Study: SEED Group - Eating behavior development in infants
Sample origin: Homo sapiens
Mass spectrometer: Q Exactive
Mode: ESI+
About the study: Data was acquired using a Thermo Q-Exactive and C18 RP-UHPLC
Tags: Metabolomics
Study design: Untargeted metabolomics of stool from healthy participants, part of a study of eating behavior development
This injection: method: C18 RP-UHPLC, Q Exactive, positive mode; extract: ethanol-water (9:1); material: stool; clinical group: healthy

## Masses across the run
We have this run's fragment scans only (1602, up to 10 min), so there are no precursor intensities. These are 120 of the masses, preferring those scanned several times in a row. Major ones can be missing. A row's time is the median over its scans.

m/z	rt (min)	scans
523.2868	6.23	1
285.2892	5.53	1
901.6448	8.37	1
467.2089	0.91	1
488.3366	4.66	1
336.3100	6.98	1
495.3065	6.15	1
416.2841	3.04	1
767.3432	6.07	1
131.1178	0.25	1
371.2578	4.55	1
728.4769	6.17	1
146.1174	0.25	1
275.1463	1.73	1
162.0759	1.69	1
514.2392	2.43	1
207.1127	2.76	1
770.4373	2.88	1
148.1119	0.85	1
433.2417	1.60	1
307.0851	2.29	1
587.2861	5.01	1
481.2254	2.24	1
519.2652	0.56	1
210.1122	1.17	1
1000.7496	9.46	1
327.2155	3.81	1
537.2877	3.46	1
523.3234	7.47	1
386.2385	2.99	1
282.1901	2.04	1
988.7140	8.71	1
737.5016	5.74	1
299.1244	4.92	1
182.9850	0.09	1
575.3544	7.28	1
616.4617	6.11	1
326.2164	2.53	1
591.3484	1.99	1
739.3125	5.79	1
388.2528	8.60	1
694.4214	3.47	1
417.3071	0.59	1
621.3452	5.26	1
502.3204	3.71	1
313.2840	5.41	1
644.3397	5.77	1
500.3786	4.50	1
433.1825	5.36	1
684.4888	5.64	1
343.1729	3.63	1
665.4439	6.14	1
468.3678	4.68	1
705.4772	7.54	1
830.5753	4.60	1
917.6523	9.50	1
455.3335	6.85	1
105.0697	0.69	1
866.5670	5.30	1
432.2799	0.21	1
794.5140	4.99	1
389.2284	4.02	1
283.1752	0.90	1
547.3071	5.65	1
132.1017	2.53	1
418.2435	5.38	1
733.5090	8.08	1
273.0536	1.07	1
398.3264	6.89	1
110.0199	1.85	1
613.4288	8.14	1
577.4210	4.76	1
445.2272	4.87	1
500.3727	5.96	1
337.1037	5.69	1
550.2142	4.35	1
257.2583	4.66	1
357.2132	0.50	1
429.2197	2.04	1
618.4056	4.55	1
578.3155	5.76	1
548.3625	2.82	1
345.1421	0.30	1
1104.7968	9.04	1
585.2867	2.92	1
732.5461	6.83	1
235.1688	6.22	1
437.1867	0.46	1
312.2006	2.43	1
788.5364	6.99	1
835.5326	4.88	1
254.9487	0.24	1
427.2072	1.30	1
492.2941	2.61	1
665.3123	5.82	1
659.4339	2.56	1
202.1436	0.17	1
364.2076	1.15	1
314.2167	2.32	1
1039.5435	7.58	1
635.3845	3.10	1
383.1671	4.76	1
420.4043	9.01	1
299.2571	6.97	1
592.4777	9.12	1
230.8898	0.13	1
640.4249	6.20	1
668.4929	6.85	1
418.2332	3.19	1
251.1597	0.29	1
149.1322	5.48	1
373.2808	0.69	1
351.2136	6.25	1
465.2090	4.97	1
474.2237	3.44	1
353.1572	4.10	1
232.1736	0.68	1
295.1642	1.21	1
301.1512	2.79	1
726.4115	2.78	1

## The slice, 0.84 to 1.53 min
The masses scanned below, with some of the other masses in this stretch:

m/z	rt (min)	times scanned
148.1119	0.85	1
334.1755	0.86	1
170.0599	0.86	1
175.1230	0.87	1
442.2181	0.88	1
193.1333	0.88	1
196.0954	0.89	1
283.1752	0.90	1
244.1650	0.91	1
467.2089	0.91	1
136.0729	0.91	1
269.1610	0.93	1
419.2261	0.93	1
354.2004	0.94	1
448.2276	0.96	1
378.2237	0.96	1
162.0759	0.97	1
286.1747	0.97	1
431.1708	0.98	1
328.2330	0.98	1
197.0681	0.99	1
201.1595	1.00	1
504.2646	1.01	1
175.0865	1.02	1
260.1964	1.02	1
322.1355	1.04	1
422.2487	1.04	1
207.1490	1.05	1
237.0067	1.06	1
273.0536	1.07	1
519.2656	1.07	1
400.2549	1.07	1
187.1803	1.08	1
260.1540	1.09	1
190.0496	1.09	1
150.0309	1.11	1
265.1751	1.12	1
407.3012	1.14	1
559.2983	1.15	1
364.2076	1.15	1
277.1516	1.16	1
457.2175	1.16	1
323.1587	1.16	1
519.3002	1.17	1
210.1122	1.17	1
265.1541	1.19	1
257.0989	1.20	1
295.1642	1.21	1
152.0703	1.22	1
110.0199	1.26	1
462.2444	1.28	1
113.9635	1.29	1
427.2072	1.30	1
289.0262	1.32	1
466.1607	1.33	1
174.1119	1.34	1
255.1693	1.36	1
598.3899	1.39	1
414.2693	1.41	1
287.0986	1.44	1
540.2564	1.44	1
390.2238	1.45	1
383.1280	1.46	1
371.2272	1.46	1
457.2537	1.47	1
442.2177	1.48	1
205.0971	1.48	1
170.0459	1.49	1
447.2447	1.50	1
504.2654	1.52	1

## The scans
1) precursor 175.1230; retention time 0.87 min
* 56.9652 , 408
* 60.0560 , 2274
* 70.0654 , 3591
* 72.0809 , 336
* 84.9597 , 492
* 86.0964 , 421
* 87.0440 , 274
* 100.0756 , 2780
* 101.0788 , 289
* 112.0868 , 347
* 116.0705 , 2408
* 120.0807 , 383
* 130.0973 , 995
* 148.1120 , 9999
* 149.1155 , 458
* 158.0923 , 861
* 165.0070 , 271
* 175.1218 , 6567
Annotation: Precursor loses HCN to 148.1120. Tentative composition C11H15N2+. This scan alone may not settle the call.

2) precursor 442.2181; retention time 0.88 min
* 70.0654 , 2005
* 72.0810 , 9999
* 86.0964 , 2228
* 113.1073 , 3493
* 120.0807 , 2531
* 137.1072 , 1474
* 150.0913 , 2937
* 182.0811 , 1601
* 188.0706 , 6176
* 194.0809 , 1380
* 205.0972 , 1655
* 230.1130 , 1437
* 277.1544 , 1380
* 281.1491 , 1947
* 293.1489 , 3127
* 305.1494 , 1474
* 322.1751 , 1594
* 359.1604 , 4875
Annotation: By mass alone: 150.0913 C9H12NO+, 120.0807 C8H10N+, 113.1073 C6H13N2+, 86.0964 C5H12N+, 72.0810 C4H10N+. Often a marker: 120.0807 (phenylalanine immonium), 86.0964 (leucine or isoleucine immonium); isomers are possible. Formula candidates: C20H32N3O8+ 0.59. If right, neutral C20H31N3O8, [M+H]+.

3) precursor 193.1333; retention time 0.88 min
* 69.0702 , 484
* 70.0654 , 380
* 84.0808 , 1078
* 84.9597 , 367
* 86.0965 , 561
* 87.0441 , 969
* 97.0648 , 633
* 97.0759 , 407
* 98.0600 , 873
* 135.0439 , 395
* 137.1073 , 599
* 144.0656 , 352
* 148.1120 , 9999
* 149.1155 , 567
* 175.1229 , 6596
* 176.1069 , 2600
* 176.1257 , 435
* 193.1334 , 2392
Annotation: Ion formula C11H17N2O+; adduct and structure open.

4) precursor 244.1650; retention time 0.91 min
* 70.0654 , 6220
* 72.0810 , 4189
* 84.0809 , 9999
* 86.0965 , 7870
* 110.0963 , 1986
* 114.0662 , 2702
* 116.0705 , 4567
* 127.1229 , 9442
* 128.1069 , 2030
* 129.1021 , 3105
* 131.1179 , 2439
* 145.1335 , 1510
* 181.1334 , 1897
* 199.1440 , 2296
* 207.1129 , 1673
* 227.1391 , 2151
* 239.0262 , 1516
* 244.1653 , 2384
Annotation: C11H22N3O3+; most likely C11H21N3O3 as [M+H]+. No structure assigned. Likely class: Carboxylic acids and derivatives.

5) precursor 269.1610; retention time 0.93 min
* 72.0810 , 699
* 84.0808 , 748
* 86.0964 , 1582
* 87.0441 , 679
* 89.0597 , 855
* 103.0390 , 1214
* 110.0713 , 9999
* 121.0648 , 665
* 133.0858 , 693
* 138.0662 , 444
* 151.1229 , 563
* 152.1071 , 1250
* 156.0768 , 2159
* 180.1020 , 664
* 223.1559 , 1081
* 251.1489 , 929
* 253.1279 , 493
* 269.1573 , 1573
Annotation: Formula C12H20N4O3, ion [M+H]+. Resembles Histidinyl-Isoleucine (CCC(C)C(NC(=O)C(N)Cc1c[nH]cn1)C(=O)O) but not peak for peak; possibly an isomer. Ambiguous: Histidinyl-Leucine (CC(C)CC(NC(=O)C(N)Cc1c[nH]cn1)C(=O)O) fits too.

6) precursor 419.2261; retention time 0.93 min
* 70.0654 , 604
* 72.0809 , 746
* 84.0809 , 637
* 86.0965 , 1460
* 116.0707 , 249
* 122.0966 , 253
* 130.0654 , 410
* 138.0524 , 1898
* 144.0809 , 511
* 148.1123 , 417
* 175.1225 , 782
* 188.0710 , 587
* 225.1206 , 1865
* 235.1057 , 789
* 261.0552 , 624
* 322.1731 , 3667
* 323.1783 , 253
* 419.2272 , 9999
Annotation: Tentative composition C19H32N4NaO5+.

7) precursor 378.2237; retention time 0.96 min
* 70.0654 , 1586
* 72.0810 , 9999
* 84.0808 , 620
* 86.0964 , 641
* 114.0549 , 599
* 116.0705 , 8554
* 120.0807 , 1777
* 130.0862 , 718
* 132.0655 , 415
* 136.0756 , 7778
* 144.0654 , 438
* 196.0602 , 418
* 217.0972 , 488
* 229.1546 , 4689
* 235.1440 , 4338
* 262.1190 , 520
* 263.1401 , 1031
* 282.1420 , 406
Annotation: By mass alone: 136.0756 C8H10NO+, 120.0807 C8H10N+, 116.0705 C5H10NO2+, 72.0810 C4H10N+, 70.0654 C4H8N+. Often a marker: 136.0756 (tyrosine immonium), 120.0807 (phenylalanine immonium), 70.0654 (proline immonium); isomers are possible. Formula candidates: C16H32N3O7+ 0.10.

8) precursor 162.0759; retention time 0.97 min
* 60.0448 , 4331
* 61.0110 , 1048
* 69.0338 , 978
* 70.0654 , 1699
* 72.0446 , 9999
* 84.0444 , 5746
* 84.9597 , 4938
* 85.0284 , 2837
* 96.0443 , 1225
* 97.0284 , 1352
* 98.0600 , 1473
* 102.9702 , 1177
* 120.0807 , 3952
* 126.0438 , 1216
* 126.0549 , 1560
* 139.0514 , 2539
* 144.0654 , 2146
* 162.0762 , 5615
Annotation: Ion formula C6H12NO4+; adduct and structure open. Likely class: Organooxygen compounds.

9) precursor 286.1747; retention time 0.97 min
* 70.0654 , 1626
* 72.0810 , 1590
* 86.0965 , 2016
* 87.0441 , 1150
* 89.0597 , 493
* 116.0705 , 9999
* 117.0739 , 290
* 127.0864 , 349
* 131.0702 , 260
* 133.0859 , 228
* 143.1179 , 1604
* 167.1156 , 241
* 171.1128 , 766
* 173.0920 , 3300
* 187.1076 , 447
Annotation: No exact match. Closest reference: H-Gly-Gly-Pro-OH, NCC(=O)NCC(=O)N1CCCC1C(=O)O ([M+H]+ 230.1135), shifted by +56.0626 (+C4H8). So [M+H]+ of C13H23N3O4. The link is tentative.

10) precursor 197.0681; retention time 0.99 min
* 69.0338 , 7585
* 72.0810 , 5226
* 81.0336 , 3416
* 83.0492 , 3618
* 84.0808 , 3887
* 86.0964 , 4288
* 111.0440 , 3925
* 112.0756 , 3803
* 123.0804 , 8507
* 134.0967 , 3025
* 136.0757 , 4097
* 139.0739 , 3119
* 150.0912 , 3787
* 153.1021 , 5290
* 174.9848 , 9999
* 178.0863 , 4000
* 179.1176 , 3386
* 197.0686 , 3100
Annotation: Ion formula C10H10N2NaO+; adduct and structure open. This ion alone may not settle the call.

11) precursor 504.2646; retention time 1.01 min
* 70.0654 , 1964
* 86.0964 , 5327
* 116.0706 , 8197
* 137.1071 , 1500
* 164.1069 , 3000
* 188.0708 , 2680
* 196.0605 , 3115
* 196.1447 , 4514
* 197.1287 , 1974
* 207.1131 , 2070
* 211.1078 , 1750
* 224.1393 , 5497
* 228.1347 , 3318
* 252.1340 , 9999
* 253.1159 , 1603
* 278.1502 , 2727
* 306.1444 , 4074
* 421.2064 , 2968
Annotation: Tentative composition C21H38N5O9+. This spectrum alone may not be enough to confirm it.

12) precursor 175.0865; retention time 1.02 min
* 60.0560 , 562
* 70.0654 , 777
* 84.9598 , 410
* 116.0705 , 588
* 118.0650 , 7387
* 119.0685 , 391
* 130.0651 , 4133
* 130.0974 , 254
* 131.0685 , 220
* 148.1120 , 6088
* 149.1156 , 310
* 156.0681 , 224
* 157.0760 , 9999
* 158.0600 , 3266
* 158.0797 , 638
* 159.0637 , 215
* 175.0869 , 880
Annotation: Ion formula C10H11N2O+; adduct and structure open.

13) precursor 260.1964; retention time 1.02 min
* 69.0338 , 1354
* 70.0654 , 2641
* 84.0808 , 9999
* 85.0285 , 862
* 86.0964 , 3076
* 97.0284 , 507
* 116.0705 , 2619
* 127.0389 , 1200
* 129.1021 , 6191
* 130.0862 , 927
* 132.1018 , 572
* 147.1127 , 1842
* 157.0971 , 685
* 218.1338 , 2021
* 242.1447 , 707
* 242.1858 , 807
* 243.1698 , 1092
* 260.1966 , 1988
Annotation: C12H25N3O3, [M+H]+: Lysyl-Isoleucine or an isomer (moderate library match). CCC(C)C(NC(=O)C(N)CCCCN)C(=O)O The isomer isoleucyl-lysine (CCC(C)C(N)C(=O)NC(CCCCN)C(=O)O) fits about as well.

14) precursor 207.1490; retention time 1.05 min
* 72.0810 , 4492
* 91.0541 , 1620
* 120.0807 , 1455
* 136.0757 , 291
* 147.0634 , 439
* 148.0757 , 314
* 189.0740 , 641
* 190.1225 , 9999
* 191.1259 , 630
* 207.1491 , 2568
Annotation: Ion formula C12H19N2O+; adduct and structure open. Likely class: Benzene and substituted derivatives.

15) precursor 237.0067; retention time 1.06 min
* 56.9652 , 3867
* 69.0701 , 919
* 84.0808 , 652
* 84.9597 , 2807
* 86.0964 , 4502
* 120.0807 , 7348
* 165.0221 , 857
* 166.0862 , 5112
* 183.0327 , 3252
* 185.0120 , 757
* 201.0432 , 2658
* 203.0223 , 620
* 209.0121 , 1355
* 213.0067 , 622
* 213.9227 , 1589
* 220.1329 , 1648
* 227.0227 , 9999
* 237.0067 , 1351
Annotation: Reads as calcium adduct ion (CaC9H9O5+).

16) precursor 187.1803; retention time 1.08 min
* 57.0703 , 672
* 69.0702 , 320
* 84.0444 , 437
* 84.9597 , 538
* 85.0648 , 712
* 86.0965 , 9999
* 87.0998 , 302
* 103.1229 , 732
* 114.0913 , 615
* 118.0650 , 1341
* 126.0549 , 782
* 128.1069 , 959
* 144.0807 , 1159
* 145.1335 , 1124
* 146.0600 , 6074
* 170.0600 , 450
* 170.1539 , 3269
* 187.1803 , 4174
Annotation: C10H23N2O+; most likely C10H22N2O as [M+H]+. No structure assigned.
Candidates for C10H22N2O [M+H]+, with the chance of each:
C5:0 Cadaverine, CCCCC(=O)NCCCCCN (in silico): 8%
N-(5-aminopentyl)-3-methylbutanamide, CC(C)CC(=O)NCCCCCN (in silico): 4%
not listed: 88%

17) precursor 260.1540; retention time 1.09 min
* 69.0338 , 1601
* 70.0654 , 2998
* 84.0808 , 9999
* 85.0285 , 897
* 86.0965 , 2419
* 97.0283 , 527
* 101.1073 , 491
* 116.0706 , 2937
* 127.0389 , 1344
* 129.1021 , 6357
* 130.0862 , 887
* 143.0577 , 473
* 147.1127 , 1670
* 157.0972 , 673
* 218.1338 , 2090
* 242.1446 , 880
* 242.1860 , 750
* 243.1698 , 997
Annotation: By mass alone: 129.1021 C6H13N2O+, 86.0965 C5H12N+, 84.0808 C5H10N+, 70.0654 C4H8N+, 69.0338 C4H5O+. Often a marker: 86.0965 (leucine or isoleucine immonium), 84.0808 (lysine or pipecolate immonium), 70.0654 (proline immonium); isomers are possible.

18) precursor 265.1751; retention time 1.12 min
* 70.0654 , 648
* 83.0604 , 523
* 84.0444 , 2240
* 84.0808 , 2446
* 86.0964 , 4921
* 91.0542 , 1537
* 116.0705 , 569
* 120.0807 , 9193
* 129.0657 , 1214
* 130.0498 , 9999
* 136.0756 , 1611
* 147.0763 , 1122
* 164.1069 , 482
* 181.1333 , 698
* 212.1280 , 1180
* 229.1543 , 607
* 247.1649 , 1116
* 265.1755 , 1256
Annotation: Precursor loses H2O to 247.1649. Tentative composition C11H25N2O5+.

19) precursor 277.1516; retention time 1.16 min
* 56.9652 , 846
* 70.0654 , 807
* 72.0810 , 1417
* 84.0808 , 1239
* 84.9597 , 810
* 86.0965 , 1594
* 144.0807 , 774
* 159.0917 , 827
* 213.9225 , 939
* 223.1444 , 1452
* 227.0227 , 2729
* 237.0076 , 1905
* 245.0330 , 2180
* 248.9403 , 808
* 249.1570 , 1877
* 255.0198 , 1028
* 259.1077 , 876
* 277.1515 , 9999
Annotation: Precursor loses CO to 249.1570. By mass alone: 86.0965 C5H12N+, 84.0808 C5H10N+, 72.0810 C4H10N+, 70.0654 C4H8N+. Often a marker: 86.0965 (leucine or isoleucine immonium), 84.0808 (lysine or pipecolate immonium), 70.0654 (proline immonium); isomers are possible.

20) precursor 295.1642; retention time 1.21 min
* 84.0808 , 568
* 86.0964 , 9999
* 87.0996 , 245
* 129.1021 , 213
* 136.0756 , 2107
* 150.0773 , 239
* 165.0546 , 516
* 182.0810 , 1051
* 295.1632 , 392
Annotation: [M+H]+ of C15H22N2O4; a weak lead is H-Leu-Tyr-OH, CC(C)CC(N)C(=O)NC(Cc1ccc(O)cc1)C(=O)O or something close to it. Likely class: Carboxylic acids and derivatives.

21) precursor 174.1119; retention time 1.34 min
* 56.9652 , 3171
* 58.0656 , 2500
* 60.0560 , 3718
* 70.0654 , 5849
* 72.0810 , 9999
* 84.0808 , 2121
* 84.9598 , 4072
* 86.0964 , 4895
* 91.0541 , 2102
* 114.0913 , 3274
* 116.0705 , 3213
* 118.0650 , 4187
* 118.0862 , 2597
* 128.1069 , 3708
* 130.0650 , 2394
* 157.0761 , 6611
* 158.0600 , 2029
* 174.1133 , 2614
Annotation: Precursor loses CH2O2 to 128.1069, C2H4O2 to 114.0913. C8H16NO3+; most likely C8H15NO3 as [M+H]+. No structure assigned.

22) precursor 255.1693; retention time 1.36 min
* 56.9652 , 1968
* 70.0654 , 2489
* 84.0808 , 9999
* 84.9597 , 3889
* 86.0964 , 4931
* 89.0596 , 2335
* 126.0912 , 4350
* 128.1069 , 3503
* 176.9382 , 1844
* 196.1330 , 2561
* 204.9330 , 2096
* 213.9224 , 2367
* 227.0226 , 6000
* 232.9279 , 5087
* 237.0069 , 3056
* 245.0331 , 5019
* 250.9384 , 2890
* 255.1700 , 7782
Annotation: Tentative composition C13H23N2O3+. This ion alone may not settle the call.

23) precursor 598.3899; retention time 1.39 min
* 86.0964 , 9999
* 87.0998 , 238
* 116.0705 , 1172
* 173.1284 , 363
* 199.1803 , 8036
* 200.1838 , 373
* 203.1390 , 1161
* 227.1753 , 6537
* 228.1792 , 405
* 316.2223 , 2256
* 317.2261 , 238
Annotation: By mass alone: 116.0705 C5H10NO2+, 86.0964 C5H12N+. Often a marker: 86.0964 (leucine or isoleucine immonium); isomers are possible.

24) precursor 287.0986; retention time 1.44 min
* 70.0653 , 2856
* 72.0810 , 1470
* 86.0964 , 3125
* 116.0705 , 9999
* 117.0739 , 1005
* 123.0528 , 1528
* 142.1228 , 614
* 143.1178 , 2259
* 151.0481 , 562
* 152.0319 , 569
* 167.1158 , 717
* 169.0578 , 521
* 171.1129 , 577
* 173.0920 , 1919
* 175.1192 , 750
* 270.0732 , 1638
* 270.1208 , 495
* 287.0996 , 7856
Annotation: Precursor loses NH3 to 270.0732. Tentatively Phenylacetylglutamine, NC(=O)CCC(NC(=O)Cc1ccccc1)C(=O)O (C13H16N2O4, [M+Na]+). This scan alone may not settle the call.
Candidates for C13H16N2O4 [M+Na]+, with the chance of each:
Phenylacetylglutamine, NC(=O)CCC(NC(=O)Cc1ccccc1)C(=O)O: 56%
not listed: 44%

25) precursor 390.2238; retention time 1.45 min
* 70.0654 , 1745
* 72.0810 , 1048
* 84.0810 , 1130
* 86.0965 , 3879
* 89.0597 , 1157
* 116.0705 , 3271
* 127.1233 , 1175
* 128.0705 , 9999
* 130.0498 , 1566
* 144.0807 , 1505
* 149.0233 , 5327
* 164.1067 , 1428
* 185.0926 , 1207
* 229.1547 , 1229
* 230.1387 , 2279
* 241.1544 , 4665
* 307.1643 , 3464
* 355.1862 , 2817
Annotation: Precursor loses H2O + NH3 to 355.1862. By mass alone: 130.0498 C5H8NO3+, 128.0705 C6H10NO2+, 116.0705 C5H10NO2+, 86.0965 C5H12N+, 70.0654 C4H8N+. Often a marker: 86.0965 (leucine or isoleucine immonium), 70.0654 (proline immonium); isomers are possible.

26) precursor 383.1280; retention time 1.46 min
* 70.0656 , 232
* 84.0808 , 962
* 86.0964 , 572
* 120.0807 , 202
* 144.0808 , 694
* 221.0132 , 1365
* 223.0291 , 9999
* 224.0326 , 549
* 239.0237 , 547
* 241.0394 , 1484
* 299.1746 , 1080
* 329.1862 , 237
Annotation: By mass alone: 144.0808 C10H10N+, 86.0964 C5H12N+, 84.0808 C5H10N+.

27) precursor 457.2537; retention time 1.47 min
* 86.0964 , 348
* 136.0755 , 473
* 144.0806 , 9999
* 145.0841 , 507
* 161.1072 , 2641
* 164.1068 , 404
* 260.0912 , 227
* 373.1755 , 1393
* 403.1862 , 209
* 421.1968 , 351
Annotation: By mass alone: 161.1072 C10H13N2+, 144.0806 C10H10N+. Formula candidates: C22H37N2O8+ 0.35.

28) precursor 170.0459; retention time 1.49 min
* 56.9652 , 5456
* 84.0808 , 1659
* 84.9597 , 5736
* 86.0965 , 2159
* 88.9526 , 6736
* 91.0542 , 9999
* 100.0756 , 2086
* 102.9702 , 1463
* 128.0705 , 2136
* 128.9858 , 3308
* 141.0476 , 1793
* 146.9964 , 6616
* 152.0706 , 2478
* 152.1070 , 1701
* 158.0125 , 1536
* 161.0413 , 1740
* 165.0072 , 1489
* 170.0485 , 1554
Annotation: By mass alone: 91.0542 C7H7+. Often a marker: 91.0542 (benzyl or tropylium); isomers are possible.

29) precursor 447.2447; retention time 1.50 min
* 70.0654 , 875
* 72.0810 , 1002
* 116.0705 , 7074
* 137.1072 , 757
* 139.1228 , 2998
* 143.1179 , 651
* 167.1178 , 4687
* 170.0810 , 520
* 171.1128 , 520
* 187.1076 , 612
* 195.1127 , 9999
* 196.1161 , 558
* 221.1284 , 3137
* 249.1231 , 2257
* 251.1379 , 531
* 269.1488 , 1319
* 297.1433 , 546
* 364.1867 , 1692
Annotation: Tentative composition C19H35N4O8+. This spectrum alone may not be enough to confirm it.

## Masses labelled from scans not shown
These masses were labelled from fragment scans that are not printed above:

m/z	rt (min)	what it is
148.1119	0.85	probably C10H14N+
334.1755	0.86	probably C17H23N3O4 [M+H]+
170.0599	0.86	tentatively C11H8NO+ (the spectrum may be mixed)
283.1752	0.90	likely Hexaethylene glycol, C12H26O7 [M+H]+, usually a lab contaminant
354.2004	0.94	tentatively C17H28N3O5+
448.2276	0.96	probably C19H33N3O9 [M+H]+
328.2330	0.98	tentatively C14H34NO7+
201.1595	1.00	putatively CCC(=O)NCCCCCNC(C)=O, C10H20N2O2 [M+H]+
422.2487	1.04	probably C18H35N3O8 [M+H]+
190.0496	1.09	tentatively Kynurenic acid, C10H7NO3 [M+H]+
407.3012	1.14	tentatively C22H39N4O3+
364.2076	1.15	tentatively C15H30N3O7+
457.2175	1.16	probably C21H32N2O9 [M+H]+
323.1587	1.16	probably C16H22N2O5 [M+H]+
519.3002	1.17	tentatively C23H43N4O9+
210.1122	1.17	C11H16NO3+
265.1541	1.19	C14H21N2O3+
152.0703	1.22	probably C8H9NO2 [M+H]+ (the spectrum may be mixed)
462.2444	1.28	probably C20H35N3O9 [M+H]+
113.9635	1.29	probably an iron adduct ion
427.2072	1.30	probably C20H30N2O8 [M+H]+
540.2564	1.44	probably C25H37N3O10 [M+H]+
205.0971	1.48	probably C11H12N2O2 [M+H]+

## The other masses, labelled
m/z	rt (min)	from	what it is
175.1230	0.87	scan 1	tentatively C11H15N2+
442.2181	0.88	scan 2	unknown
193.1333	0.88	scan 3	C11H17N2O+
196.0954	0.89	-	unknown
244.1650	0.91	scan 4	probably C11H21N3O3 [M+H]+
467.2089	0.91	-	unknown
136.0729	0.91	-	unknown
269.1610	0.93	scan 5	tentatively Histidinyl-Isoleucine or an isomer, C12H20N4O3 [M+H]+
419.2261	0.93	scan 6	tentatively C19H32N4NaO5+
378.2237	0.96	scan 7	unknown
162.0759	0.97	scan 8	C6H12NO4+
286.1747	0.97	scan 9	probably C13H23N3O4 [M+H]+
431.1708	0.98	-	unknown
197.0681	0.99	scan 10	probably C10H10N2NaO+
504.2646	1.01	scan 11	tentatively C21H38N5O9+
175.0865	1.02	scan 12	C10H11N2O+
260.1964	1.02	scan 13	tentatively Lysyl-Isoleucine or an isomer, C12H25N3O3 [M+H]+
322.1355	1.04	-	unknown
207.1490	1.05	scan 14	C12H19N2O+
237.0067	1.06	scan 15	probably a calcium adduct ion
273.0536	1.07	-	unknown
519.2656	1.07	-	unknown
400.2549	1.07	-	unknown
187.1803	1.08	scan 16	probably C10H22N2O [M+H]+
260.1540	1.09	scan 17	unknown
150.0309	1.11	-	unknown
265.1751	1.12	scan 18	tentatively C11H25N2O5+
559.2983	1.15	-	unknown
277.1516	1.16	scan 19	unknown
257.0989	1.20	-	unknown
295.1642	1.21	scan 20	tentatively H-Leu-Tyr-OH or an isomer, C15H22N2O4 [M+H]+
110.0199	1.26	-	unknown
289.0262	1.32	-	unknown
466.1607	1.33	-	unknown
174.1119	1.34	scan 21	probably C8H15NO3 [M+H]+
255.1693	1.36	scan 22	tentatively C13H23N2O3+
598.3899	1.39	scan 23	unknown
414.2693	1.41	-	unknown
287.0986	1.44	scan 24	tentatively Phenylacetylglutamine, C13H16N2O4 [M+Na]+
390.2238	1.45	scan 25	unknown
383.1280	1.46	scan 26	unknown
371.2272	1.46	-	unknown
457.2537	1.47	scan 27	unknown
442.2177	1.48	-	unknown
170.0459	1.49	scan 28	unknown
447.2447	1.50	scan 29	tentatively C19H35N4O8+
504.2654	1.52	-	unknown